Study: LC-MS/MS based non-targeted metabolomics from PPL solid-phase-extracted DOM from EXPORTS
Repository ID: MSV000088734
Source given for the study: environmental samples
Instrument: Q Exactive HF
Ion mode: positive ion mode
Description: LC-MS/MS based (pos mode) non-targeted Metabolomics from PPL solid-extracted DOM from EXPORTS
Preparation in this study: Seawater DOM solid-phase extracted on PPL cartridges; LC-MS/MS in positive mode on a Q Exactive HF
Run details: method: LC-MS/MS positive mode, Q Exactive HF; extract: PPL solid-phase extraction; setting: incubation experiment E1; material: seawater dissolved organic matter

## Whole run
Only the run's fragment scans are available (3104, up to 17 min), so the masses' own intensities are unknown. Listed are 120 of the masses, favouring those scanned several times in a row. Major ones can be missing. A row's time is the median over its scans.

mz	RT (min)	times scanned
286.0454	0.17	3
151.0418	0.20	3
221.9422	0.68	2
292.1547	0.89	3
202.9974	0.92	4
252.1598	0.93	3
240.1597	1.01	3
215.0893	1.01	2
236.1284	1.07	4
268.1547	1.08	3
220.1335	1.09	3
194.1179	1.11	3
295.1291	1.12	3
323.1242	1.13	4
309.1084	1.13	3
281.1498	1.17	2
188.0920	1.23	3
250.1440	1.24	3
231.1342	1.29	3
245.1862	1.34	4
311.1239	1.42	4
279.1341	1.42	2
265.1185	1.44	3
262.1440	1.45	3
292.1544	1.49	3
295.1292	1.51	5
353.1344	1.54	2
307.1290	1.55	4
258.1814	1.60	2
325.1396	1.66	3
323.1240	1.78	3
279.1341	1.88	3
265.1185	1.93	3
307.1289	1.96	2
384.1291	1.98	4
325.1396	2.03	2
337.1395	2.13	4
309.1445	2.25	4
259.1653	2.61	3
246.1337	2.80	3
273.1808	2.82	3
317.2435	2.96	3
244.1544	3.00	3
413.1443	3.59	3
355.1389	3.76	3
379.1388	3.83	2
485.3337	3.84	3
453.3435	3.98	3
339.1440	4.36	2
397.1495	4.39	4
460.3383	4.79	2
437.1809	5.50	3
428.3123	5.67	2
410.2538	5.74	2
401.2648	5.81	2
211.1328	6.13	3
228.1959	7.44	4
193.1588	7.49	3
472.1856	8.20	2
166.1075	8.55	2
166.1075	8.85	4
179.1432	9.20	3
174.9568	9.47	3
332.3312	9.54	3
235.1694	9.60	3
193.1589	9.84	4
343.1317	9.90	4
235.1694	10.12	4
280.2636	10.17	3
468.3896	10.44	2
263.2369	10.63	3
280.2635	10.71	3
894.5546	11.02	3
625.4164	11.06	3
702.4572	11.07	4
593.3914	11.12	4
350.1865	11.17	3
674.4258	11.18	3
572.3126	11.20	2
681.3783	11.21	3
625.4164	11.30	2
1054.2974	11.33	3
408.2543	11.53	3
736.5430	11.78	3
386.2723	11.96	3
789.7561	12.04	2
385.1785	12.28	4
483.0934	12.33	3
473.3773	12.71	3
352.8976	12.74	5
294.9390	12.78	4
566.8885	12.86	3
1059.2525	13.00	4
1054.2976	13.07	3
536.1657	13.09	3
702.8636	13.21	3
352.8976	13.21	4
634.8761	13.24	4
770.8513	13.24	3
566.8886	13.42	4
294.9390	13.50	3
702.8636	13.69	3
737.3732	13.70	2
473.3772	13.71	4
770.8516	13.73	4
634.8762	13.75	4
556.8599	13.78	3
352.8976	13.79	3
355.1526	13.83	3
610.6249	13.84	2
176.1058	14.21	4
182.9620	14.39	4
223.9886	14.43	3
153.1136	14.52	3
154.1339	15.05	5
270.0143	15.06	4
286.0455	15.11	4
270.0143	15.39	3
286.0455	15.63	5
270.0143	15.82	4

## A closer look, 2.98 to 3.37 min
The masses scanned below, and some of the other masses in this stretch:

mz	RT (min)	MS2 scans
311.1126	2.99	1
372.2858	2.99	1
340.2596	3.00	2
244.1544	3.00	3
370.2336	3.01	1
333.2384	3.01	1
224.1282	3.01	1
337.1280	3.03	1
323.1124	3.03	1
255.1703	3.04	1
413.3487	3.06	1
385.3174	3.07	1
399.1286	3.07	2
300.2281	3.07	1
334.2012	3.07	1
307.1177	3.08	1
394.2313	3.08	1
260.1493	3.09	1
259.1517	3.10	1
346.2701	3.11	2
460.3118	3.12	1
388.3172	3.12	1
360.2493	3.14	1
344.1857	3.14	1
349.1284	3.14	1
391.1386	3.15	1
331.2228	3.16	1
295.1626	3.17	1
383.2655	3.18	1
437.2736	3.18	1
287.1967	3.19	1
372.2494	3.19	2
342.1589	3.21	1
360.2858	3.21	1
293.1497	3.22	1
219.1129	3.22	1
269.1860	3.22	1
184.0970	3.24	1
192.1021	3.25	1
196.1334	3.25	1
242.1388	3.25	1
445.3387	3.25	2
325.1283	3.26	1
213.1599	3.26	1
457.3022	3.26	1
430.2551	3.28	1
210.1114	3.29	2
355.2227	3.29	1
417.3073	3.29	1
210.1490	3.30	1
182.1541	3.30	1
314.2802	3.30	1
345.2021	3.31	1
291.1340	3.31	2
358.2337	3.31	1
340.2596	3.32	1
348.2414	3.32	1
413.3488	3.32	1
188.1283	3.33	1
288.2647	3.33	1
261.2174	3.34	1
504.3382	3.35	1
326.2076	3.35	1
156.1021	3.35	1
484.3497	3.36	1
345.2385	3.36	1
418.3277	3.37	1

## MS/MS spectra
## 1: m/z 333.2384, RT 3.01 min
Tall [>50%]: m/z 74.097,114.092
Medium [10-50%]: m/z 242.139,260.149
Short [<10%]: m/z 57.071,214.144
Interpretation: C16H33N2O5+; most likely C16H29NO5 as [M+NH4]+. No structure assigned. Estimated probability 0.87. Likely class: Fatty Acyls.
Peaks:
- m/z 260.149 C12H22NO5+ (C4H11N lost)
- m/z 214.144 C11H20NO3+
- m/z 114.092 C6H12NO+
- m/z 74.097 C4H12N+
- m/z 57.071 C4H9+

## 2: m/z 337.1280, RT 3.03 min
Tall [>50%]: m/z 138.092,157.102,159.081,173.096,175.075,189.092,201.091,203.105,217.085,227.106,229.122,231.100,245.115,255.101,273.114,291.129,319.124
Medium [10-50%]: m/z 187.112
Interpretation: C17H21O7+; most likely C17H20O7 as [M+H]+. No structure assigned. Estimated probability 0.82.
Peaks:
- m/z 229.122 C15H17O2+
- m/z 201.091 C13H13O2+
- m/z 189.092 C12H13O2+
- m/z 187.112 C13H15O+
- m/z 175.075 C11H11O2+
- m/z 173.096 C12H13O+
- m/z 159.081 C11H11O+
- m/z 157.102 C12H13+

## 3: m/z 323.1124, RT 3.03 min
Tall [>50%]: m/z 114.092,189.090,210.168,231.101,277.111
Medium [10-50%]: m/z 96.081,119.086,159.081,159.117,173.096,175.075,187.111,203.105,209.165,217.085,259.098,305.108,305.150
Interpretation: C16H19O7+; most likely C16H18O7 as [M+H]+. No structure assigned. This scan alone may not settle the call. Estimated probability 0.77.
Peaks:
- m/z 259.098 C15H15O4+ (CH2O2 + H2O lost)
- m/z 187.111 C13H15O+
- m/z 175.075 C11H11O2+
- m/z 173.096 C12H13O+
- m/z 159.117 C12H15+
- m/z 159.081 C11H11O+
- m/z 119.086 C9H11+

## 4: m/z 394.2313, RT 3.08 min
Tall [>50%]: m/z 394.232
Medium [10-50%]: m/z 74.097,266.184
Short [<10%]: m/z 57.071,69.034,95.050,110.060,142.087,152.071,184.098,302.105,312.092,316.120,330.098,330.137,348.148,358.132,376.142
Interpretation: Ion formula probably C18H33N3NaO5+. Estimated probability 0.53.
Peaks:
- m/z 394.232 precursor
- m/z 266.184 C12H25N3NaO2+
- m/z 184.098 C9H14NO3+
- m/z 152.071 C8H10NO2+
- m/z 142.087 C7H12NO2+
- m/z 110.060 C6H8NO+
- m/z 95.050 C6H7O+
- m/z 74.097 C4H12N+
- m/z 69.034 C4H5O+
- m/z 57.071 C4H9+

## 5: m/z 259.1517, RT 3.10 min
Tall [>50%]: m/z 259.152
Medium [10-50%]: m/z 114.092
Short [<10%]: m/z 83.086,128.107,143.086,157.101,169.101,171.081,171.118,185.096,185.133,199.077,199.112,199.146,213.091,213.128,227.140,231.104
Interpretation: Composition C11H24NaO5+; not identified further. This ion alone may not settle the call.

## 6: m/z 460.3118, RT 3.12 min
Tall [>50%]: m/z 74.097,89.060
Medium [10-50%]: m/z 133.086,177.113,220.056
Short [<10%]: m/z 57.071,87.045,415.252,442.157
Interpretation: Ion formula probably C20H46NO10+. Estimated probability 0.57.
Peaks:
- m/z 177.113 C8H17O4+
- m/z 133.086 C6H13O3+
- m/z 89.060 C4H9O2+
- m/z 87.045 C4H7O2+
- m/z 57.071 C4H9+

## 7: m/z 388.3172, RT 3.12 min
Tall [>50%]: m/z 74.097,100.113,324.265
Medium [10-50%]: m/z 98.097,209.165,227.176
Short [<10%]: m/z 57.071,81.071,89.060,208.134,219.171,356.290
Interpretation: Ion formula probably C20H42N3O4+. Estimated probability 0.57.
Peaks:
- m/z 324.265 C18H34N3O2+
- m/z 227.176 C12H23N2O2+
- m/z 219.171 C10H23N2O3+
- m/z 209.165 C12H21N2O+
- m/z 208.134 C12H18NO2+
- m/z 100.113 C6H14N+
- m/z 98.097 C6H12N+
- m/z 81.071 C6H9+
- m/z 74.097 C4H12N+
- m/z 57.071 C4H9+

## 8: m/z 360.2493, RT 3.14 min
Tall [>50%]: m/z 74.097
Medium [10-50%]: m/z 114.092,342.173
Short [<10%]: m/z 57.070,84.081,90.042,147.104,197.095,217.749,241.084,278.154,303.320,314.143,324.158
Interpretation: Ion formula probably C17H34N3O5+. This ion alone may not settle the call. Estimated probability 0.86.
Peaks:
- m/z 114.092 C6H12NO+
- m/z 84.081 C5H10N+
- m/z 74.097 C4H12N+
- m/z 57.070 C4H9+

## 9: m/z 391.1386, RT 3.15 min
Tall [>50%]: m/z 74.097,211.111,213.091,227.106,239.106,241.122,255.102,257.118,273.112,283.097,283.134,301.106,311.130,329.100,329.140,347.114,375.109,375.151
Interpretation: C20H23O8+; most likely C20H22O8 as [M+H]+. No structure assigned. Estimated probability 0.76.
Peaks:
- m/z 375.109 C19H19O8+ (CH4 lost)
- m/z 347.114 C18H19O7+ (C2H4O lost)
- m/z 329.140 C19H21O5+ (CH2O3 lost)
- m/z 311.130 C19H19O4+ (CH4O4 lost)
- m/z 283.134 C18H19O3+
- m/z 283.097 C17H15O4+
- m/z 273.112 C16H17O4+
- m/z 257.118 C16H17O3+
- m/z 255.102 C16H15O3+
- m/z 241.122 C16H17O2+
- m/z 239.106 C16H15O2+
- m/z 213.091 C14H13O2+
- m/z 211.111 C15H15O+

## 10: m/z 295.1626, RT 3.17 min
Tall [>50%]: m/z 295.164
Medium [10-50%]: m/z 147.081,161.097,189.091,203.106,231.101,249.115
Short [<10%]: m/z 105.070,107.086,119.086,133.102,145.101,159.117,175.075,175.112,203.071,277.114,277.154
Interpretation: Ion formula probably C13H24N2NaO4+. This ion alone may not settle the call. Estimated probability 0.68.
Peaks:
- m/z 295.164 precursor
- m/z 277.154 C13H22N2NaO3+ (H2O lost)
- m/z 203.106 C13H15O2+
- m/z 189.091 C12H13O2+
- m/z 175.112 C12H15O+
- m/z 161.097 C11H13O+
- m/z 159.117 C12H15+
- m/z 147.081 C10H11O+
- m/z 145.101 C11H13+
- m/z 133.102 C10H13+
- m/z 119.086 C9H11+
- m/z 107.086 C8H11+
- m/z 105.070 C8H9+

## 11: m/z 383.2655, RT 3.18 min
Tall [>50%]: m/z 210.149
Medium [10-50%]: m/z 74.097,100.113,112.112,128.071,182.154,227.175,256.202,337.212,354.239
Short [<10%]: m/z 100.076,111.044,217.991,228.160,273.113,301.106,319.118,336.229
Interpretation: C19H35N4O4+; most likely C19H34N4O4 as [M+H]+. No structure assigned. Estimated probability 0.84.
Peaks:
- m/z 354.239 C18H32N3O4+ (CH3N lost)
- m/z 337.212 C18H29N2O4+ (CH6N2 lost)
- m/z 336.229 C18H30N3O3+ (CH5NO lost)
- m/z 256.202 C13H26N3O2+
- m/z 228.160 C12H22NO3+
- m/z 227.175 C12H23N2O2+
- m/z 210.149 C12H20NO2+
- m/z 182.154 C11H20NO+
- m/z 128.071 C6H10NO2+
- m/z 112.112 C7H14N+
- m/z 111.044 C6H7O2+
- m/z 100.113 C6H14N+
- m/z 100.076 C5H10NO+
- m/z 74.097 C4H12N+

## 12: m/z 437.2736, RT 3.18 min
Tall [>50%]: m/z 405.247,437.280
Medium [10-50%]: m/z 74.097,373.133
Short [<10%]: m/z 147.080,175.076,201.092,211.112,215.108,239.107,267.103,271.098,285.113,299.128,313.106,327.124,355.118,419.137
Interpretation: Mass differences fit CH4O to 405.247. Small ions: 74.097 C4H12N+. Formula: undetermined. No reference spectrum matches.

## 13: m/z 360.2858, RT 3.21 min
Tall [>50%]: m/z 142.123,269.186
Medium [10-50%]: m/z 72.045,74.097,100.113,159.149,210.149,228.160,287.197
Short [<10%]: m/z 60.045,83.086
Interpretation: C18H38N3O4+; most likely C18H34N2O4 as [M+NH4]+. No structure assigned. This scan alone may not settle the call. Estimated probability 0.82.
Peaks:
- m/z 287.197 C14H27N2O4+ (C4H11N lost)
- m/z 228.160 C12H22NO3+
- m/z 159.149 C8H19N2O+
- m/z 142.123 C8H16NO+
- m/z 100.113 C6H14N+
- m/z 83.086 C6H11+
- m/z 74.097 C4H12N+
- m/z 72.045 C3H6NO+
- m/z 60.045 C2H6NO+

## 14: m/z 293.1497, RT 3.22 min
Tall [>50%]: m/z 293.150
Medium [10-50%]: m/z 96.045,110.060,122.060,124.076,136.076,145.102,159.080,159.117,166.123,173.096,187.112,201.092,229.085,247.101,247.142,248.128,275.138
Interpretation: Ion formula probably C15H21N2O4+. Estimated probability 0.84.
Peaks:
- m/z 293.150 precursor
- m/z 201.092 C13H13O2+ (C2H8N2O2 lost)
- m/z 187.112 C13H15O+
- m/z 173.096 C12H13O+
- m/z 166.123 C10H16NO+
- m/z 159.117 C12H15+
- m/z 159.080 C11H11O+
- m/z 145.102 C11H13+
- m/z 136.076 C8H10NO+
- m/z 124.076 C7H10NO+
- m/z 122.060 C7H8NO+
- m/z 110.060 C6H8NO+
- m/z 96.045 C5H6NO+

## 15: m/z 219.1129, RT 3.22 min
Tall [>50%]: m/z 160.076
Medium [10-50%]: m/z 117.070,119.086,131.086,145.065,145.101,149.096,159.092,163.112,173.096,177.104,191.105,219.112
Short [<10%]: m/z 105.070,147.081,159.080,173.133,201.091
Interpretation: [M+H]+ of C12H14N2O2; a weak lead is N-Acetylserotonin, CC(=O)NCCc1c[nH]c2ccc(O)cc12 or something close to it. Estimated probability 0.51. Likely class: Indoles and derivatives.
Peaks:
- m/z 219.112 precursor
- m/z 163.112 C11H15O+ (CN2O lost)
- m/z 160.076 C10H10NO+ (C2H5NO lost)
- m/z 159.092 C10H11N2+ (C2H4O2 lost)
- m/z 159.080 C11H11O+ (CH4N2O lost)
- m/z 149.096 C10H13O+ (C2H2N2O lost)
- m/z 147.081 C10H11O+ (C2H4N2O lost)
- m/z 145.101 C11H13+ (CH2N2O2 lost)
- m/z 145.065 C10H9O+ (C2H6N2O lost)
- m/z 131.086 C10H11+ (C2H4N2O2 lost)
- m/z 119.086 C9H11+
- m/z 117.070 C9H9+
- m/z 105.070 C8H9+
Chance of each structure for C12H14N2O2 [M+H]+:
- N-Acetylserotonin, CC(=O)NCCc1c[nH]c2ccc(O)cc12, p=0.09
- N-[2-(2-oxo-1,3-dihydroindol-3-yl)ethyl]acetamide, CC(=O)NCCC1C(=O)Nc2ccccc21, p=0.09
- 1-acetyl-1,2,3,3a,8,8ahexahydropyrrolo[2,3-b]indol-3a-ol, CC(=O)N1CCC2(O)c3ccccc3NC12, p=0.04
- other, p=0.78

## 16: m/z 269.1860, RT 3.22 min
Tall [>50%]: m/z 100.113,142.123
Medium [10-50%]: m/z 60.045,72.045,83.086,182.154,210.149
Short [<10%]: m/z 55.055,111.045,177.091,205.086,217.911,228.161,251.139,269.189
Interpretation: Ion formula probably C14H25N2O3+. Estimated probability 0.75.
Peaks:
- m/z 269.189 precursor
- m/z 228.161 C12H22NO3+ (C2H3N lost)
- m/z 210.149 C12H20NO2+ (C2H5NO lost)
- m/z 182.154 C11H20NO+ (C3H5NO2 lost)
- m/z 177.091 C11H13O2+
- m/z 142.123 C8H16NO+
- m/z 111.045 C6H7O2+
- m/z 100.113 C6H14N+
- m/z 83.086 C6H11+
- m/z 72.045 C3H6NO+
- m/z 60.045 C2H6NO+
- m/z 55.055 C4H7+

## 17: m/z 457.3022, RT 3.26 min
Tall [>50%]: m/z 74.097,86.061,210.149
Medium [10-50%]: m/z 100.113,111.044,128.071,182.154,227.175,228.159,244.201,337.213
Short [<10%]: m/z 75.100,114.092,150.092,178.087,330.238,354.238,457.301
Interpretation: C22H41N4O6+; most likely C22H40N4O6 as [M+H]+. No structure assigned. Estimated probability 0.91. Likely class: Carboxylic acids and derivatives. This scan alone may not settle the call.
Peaks:
- m/z 457.301 precursor
- m/z 337.213 C18H29N2O4+
- m/z 228.159 C12H22NO3+
- m/z 227.175 C12H23N2O2+
- m/z 210.149 C12H20NO2+
- m/z 182.154 C11H20NO+
- m/z 178.087 C10H12NO2+
- m/z 150.092 C9H12NO+
- m/z 128.071 C6H10NO2+
- m/z 114.092 C6H12NO+
- m/z 111.044 C6H7O2+
- m/z 100.113 C6H14N+
- m/z 86.061 C4H8NO+
- m/z 74.097 C4H12N+
Chance of each structure for C22H40N4O6 [M+H]+:
- NC(=O)CCCCC(=O)NCCCCCCNC(=O)CCCCC(=O)NCCCC(=O)O (in silico), p=0.15
- other, p=0.85

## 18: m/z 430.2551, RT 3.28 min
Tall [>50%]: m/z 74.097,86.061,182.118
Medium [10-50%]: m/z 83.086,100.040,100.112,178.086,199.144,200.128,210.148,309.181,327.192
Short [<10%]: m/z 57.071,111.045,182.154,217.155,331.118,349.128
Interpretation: C20H36N3O7+; most likely C20H35N3O7 as [M+H]+. No structure assigned. Estimated probability 0.91. Likely class: Carboxylic acids and derivatives. This scan alone may not settle the call.
Peaks:
- m/z 327.192 C16H27N2O5+
- m/z 217.155 C10H21N2O3+
- m/z 200.128 C10H18NO3+
- m/z 182.154 C11H20NO+
- m/z 182.118 C10H16NO2+
- m/z 178.086 C10H12NO2+
- m/z 111.045 C6H7O2+
- m/z 100.112 C6H14N+
- m/z 100.040 C4H6NO2+
- m/z 86.061 C4H8NO+
- m/z 83.086 C6H11+
- m/z 74.097 C4H12N+
- m/z 57.071 C4H9+
Chance of each structure for C20H35N3O7 [M+H]+:
- O=C(O)CCCNC(=O)CCCCC(=O)NCCCCCCNC(=O)CCC(=O)O (in silico), p=0.15
- other, p=0.85

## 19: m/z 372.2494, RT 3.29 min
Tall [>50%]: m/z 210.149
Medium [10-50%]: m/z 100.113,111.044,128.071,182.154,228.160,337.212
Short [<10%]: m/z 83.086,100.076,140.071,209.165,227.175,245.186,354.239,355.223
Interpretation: Composition C18H34N3O5+; not identified further. Estimated probability 0.99. Likely class: Fatty Acyls.
Peaks:
- m/z 354.239 C18H32N3O4+ (H2O lost)
- m/z 245.186 C12H25N2O3+
- m/z 228.160 C12H22NO3+
- m/z 227.175 C12H23N2O2+
- m/z 210.149 C12H20NO2+
- m/z 209.165 C12H21N2O+
- m/z 182.154 C11H20NO+
- m/z 140.071 C7H10NO2+
- m/z 128.071 C6H10NO2+
- m/z 111.044 C6H7O2+
- m/z 100.113 C6H14N+
- m/z 100.076 C5H10NO+
- m/z 83.086 C6H11+

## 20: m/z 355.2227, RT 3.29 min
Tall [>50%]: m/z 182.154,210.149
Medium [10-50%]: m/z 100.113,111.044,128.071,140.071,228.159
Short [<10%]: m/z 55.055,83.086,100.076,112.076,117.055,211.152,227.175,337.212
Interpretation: Composition C18H31N2O5+; not identified further. Estimated probability 0.99.
Peaks:
- m/z 228.159 C12H22NO3+
- m/z 227.175 C12H23N2O2+
- m/z 210.149 C12H20NO2+
- m/z 182.154 C11H20NO+
- m/z 140.071 C7H10NO2+
- m/z 128.071 C6H10NO2+
- m/z 117.055 C5H9O3+
- m/z 112.076 C6H10NO+
- m/z 111.044 C6H7O2+
- m/z 100.113 C6H14N+
- m/z 100.076 C5H10NO+
- m/z 83.086 C6H11+
- m/z 55.055 C4H7+

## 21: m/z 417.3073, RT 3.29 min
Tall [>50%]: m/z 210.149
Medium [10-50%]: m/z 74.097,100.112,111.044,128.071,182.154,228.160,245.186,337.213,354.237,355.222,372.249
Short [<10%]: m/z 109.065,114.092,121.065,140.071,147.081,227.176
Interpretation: Ion formula probably C20H41N4O5+. This ion alone may not settle the call. Estimated probability 0.71.
Peaks:
- m/z 245.186 C12H25N2O3+
- m/z 228.160 C12H22NO3+
- m/z 227.176 C12H23N2O2+
- m/z 210.149 C12H20NO2+
- m/z 182.154 C11H20NO+
- m/z 147.081 C10H11O+
- m/z 140.071 C7H10NO2+
- m/z 128.071 C6H10NO2+
- m/z 121.065 C8H9O+
- m/z 114.092 C6H12NO+
- m/z 111.044 C6H7O2+
- m/z 109.065 C7H9O+
- m/z 100.112 C6H14N+
- m/z 74.097 C4H12N+

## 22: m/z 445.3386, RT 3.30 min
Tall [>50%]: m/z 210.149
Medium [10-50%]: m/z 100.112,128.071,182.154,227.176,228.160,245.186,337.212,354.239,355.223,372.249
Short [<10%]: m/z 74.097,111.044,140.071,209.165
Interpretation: Small ions: 128.071 C6H10NO2+, 111.044 C6H7O2+, 100.112 C6H14N+, 74.097 C4H12N+. Ranked ion formulas (unconfirmed): C22H45N4O5+ 0.19. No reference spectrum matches.

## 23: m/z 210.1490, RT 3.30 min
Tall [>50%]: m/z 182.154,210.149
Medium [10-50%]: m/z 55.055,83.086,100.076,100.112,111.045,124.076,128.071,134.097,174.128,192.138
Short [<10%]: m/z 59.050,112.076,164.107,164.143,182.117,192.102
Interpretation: Composition C12H20NO2+; not identified further. Possibly formed in the source. Estimated probability 1.00.
Peaks:
- m/z 210.149 precursor
- m/z 192.138 C12H18NO+ (H2O lost)
- m/z 182.154 C11H20NO+ (CO lost)
- m/z 182.117 C10H16NO2+ (C2H4 lost)
- m/z 174.128 C12H16N+ (2 H2O lost)
- m/z 164.143 C11H18N+ (CH2O2 lost)
- m/z 164.107 C10H14NO+ (C2H6O lost)
- m/z 134.097 C9H12N+ (C3H8O2 lost)
- m/z 128.071 C6H10NO2+ (C6H10 lost)
- m/z 124.076 C7H10NO+ (C5H10O lost)
- m/z 112.076 C6H10NO+ (C6H10O lost)
- m/z 111.045 C6H7O2+ (C6H13N lost)
- m/z 100.112 C6H14N+
- m/z 100.076 C5H10NO+
- m/z 83.086 C6H11+
- m/z 59.050 C3H7O+
- m/z 55.055 C4H7+

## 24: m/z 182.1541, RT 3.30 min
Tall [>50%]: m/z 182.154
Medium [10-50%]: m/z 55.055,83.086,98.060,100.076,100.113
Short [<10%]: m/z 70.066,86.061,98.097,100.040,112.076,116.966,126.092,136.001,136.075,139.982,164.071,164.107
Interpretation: C11H20NO+; most likely C11H19NO as [M+H]+. No structure assigned. Estimated probability 0.90.
Peaks:
- m/z 182.154 precursor
- m/z 126.092 C7H12NO+ (C4H8 lost)
- m/z 112.076 C6H10NO+ (C5H10 lost)
- m/z 100.113 C6H14N+ (C5H6O lost)
- m/z 100.076 C5H10NO+ (C6H10 lost)
- m/z 98.097 C6H12N+ (C5H8O lost)
- m/z 98.060 C5H8NO+ (C6H12 lost)
- m/z 86.061 C4H8NO+ (C7H12 lost)
- m/z 83.086 C6H11+ (C5H9NO lost)
- m/z 70.066 C4H8N+
- m/z 55.055 C4H7+

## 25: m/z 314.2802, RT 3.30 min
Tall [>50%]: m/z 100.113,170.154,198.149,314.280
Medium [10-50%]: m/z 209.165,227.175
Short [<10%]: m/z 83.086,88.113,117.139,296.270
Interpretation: C17H36N3O2+; most likely C17H35N3O2 as [M+H]+. No structure assigned. Estimated probability 0.98.
Peaks:
- m/z 314.280 precursor
- m/z 227.175 C12H23N2O2+ (C5H13N lost)
- m/z 198.149 C11H20NO2+
- m/z 170.154 C10H20NO+
- m/z 117.139 C6H17N2+
- m/z 100.113 C6H14N+
- m/z 88.113 C5H14N+
- m/z 83.086 C6H11+
Chance of each structure for C17H35N3O2 [M+H]+:
- CCCCCNC(=O)CCCCC(=O)NCCCCCCN (in silico), p=0.20
- other, p=0.80

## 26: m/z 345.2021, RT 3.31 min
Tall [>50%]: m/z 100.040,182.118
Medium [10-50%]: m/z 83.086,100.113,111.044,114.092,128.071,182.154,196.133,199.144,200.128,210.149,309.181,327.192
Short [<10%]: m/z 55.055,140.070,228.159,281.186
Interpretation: C16H29N2O6+; most likely C16H28N2O6 as [M+H]+. No structure assigned. Estimated probability 0.99. Likely class: Fatty Acyls.
Peaks:
- m/z 327.192 C16H27N2O5+ (H2O lost)
- m/z 309.181 C16H25N2O4+ (2 H2O lost)
- m/z 228.159 C12H22NO3+
- m/z 210.149 C12H20NO2+
- m/z 200.128 C10H18NO3+
- m/z 199.144 C10H19N2O2+
- m/z 196.133 C11H18NO2+
- m/z 182.154 C11H20NO+
- m/z 182.118 C10H16NO2+
- m/z 140.070 C7H10NO2+
- m/z 128.071 C6H10NO2+
- m/z 114.092 C6H12NO+
- m/z 111.044 C6H7O2+
- m/z 100.113 C6H14N+
- m/z 100.040 C4H6NO2+
- m/z 83.086 C6H11+
- m/z 55.055 C4H7+

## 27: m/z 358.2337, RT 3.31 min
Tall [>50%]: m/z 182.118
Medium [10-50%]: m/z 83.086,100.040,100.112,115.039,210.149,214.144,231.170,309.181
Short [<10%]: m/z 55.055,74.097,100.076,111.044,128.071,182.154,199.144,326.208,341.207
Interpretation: C17H32N3O5+; most likely C17H31N3O5 as [M+H]+. No structure assigned. Estimated probability 0.93.
Peaks:
- m/z 326.208 C16H28N3O4+ (CH4O lost)
- m/z 231.170 C11H23N2O3+
- m/z 214.144 C11H20NO3+
- m/z 210.149 C12H20NO2+
- m/z 199.144 C10H19N2O2+
- m/z 182.154 C11H20NO+
- m/z 182.118 C10H16NO2+
- m/z 128.071 C6H10NO2+
- m/z 115.039 C5H7O3+
- m/z 111.044 C6H7O2+
- m/z 100.112 C6H14N+
- m/z 100.076 C5H10NO+
- m/z 100.040 C4H6NO2+
- m/z 83.086 C6H11+
- m/z 74.097 C4H12N+
- m/z 55.055 C4H7+

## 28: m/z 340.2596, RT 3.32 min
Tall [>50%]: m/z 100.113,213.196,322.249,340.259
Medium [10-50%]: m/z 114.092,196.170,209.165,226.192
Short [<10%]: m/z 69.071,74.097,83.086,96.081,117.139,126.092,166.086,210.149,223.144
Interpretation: Composition C18H34N3O3+; not identified further. Estimated probability 0.97.
Peaks:
- m/z 340.259 precursor
- m/z 322.249 C18H32N3O2+ (H2O lost)
- m/z 226.192 C12H24N3O+
- m/z 223.144 C12H19N2O2+
- m/z 213.196 C12H25N2O+
- m/z 210.149 C12H20NO2+
- m/z 209.165 C12H21N2O+
- m/z 196.170 C12H22NO+
- m/z 166.086 C9H12NO2+
- m/z 126.092 C7H12NO+
- m/z 117.139 C6H17N2+
- m/z 114.092 C6H12NO+
- m/z 100.113 C6H14N+
- m/z 96.081 C6H10N+
- m/z 83.086 C6H11+
- m/z 74.097 C4H12N+
- m/z 69.071 C5H9+

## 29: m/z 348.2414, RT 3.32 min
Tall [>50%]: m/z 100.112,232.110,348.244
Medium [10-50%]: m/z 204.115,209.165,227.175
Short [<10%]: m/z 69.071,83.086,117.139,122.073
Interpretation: Ion formula probably C17H35ClN3O2+. Estimated probability 0.58.
Peaks:
- m/z 348.244 precursor
- m/z 232.110 C11H19ClNO2+
- m/z 227.175 C12H23N2O2+
- m/z 204.115 C10H19ClNO+
- m/z 122.073 C5H13ClN+
- m/z 117.139 C6H17N2+
- m/z 100.112 C6H14N+
- m/z 83.086 C6H11+
- m/z 69.071 C5H9+
Chance of each structure for C17H34ClN3O2 [M+H]+:
- NCCCCCCNC(=O)CCCCC(=O)NCCCCCCl (in silico), p=0.17
- other, p=0.83

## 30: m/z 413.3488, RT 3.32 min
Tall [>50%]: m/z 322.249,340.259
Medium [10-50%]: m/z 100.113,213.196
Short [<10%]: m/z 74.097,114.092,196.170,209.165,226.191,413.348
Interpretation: Ion formula probably C22H45N4O3+. Estimated probability 0.53.
Peaks:
- m/z 413.348 precursor
- m/z 340.259 C18H34N3O3+ (C4H11N lost)
- m/z 226.191 C12H24N3O+
- m/z 213.196 C12H25N2O+
- m/z 209.165 C12H21N2O+
- m/z 196.170 C12H22NO+
- m/z 114.092 C6H12NO+
- m/z 100.113 C6H14N+
- m/z 74.097 C4H12N+

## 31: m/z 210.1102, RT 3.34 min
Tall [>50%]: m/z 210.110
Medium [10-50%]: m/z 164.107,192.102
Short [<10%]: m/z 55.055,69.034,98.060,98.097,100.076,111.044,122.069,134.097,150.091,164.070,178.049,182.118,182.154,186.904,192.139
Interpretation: Composition C9H17NNaO3+; not identified further. This ion alone may not settle the call.

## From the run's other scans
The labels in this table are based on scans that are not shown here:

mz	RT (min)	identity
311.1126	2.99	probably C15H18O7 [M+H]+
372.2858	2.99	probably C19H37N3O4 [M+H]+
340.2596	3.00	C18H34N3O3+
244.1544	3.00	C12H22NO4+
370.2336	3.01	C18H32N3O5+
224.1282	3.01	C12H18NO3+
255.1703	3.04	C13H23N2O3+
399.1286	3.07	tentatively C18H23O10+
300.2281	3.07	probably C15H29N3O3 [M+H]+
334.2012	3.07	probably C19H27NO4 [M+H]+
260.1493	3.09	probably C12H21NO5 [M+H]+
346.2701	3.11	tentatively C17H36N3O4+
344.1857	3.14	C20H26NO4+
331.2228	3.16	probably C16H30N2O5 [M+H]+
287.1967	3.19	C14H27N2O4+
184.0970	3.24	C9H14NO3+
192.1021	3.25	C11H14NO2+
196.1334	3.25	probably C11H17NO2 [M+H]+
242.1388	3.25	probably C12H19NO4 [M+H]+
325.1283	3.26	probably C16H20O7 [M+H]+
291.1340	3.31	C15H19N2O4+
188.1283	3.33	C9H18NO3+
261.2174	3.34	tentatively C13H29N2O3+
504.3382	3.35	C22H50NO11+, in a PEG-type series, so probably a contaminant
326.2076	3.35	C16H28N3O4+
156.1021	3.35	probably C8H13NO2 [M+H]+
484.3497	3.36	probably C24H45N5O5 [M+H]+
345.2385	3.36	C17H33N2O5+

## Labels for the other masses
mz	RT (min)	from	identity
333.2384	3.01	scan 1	probably C16H29NO5 [M+NH4]+
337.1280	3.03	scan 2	probably C17H20O7 [M+H]+
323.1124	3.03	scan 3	probably C16H18O7 [M+H]+
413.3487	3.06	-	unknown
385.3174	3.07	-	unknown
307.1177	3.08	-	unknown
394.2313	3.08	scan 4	tentatively C18H33N3NaO5+
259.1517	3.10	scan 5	probably C11H24NaO5+
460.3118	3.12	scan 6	tentatively C20H46NO10+, in a PEG-type series, so probably a contaminant
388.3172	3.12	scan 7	tentatively C20H42N3O4+
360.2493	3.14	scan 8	tentatively C17H34N3O5+
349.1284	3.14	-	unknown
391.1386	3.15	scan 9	probably C20H22O8 [M+H]+
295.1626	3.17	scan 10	tentatively C13H24N2NaO4+
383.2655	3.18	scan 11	probably C19H34N4O4 [M+H]+
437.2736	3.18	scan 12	unknown
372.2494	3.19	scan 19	C18H34N3O5+
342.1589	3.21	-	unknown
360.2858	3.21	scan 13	probably C18H34N2O4 [M+NH4]+
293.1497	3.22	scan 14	tentatively C15H21N2O4+
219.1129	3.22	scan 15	tentatively N-Acetylserotonin or an isomer, C12H14N2O2 [M+H]+
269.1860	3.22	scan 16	tentatively C14H25N2O3+
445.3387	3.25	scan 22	unknown
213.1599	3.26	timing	probably [M+NH4]+ of the molecule that gives 196.1334 (C11H17NO2)
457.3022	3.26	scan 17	probably C22H40N4O6 [M+H]+
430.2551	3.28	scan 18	probably C20H35N3O7 [M+H]+
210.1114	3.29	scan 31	probably C9H17NNaO3+
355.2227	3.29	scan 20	C18H31N2O5+
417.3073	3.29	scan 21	tentatively C20H41N4O5+
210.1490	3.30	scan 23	C12H20NO2+
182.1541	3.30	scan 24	probably C11H19NO [M+H]+
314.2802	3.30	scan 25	probably C17H35N3O2 [M+H]+
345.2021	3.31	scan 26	probably C16H28N2O6 [M+H]+
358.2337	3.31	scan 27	probably C17H31N3O5 [M+H]+
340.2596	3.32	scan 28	C18H34N3O3+
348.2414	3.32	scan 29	tentatively C17H35ClN3O2+
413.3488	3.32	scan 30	tentatively C22H45N4O3+
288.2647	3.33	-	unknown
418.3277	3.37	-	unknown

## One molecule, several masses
- At 3.25 min, 2 masses probably come from one molecule, C11H17NO2: 196.1334 [M+H]+ and 213.1599 [M+NH4]+.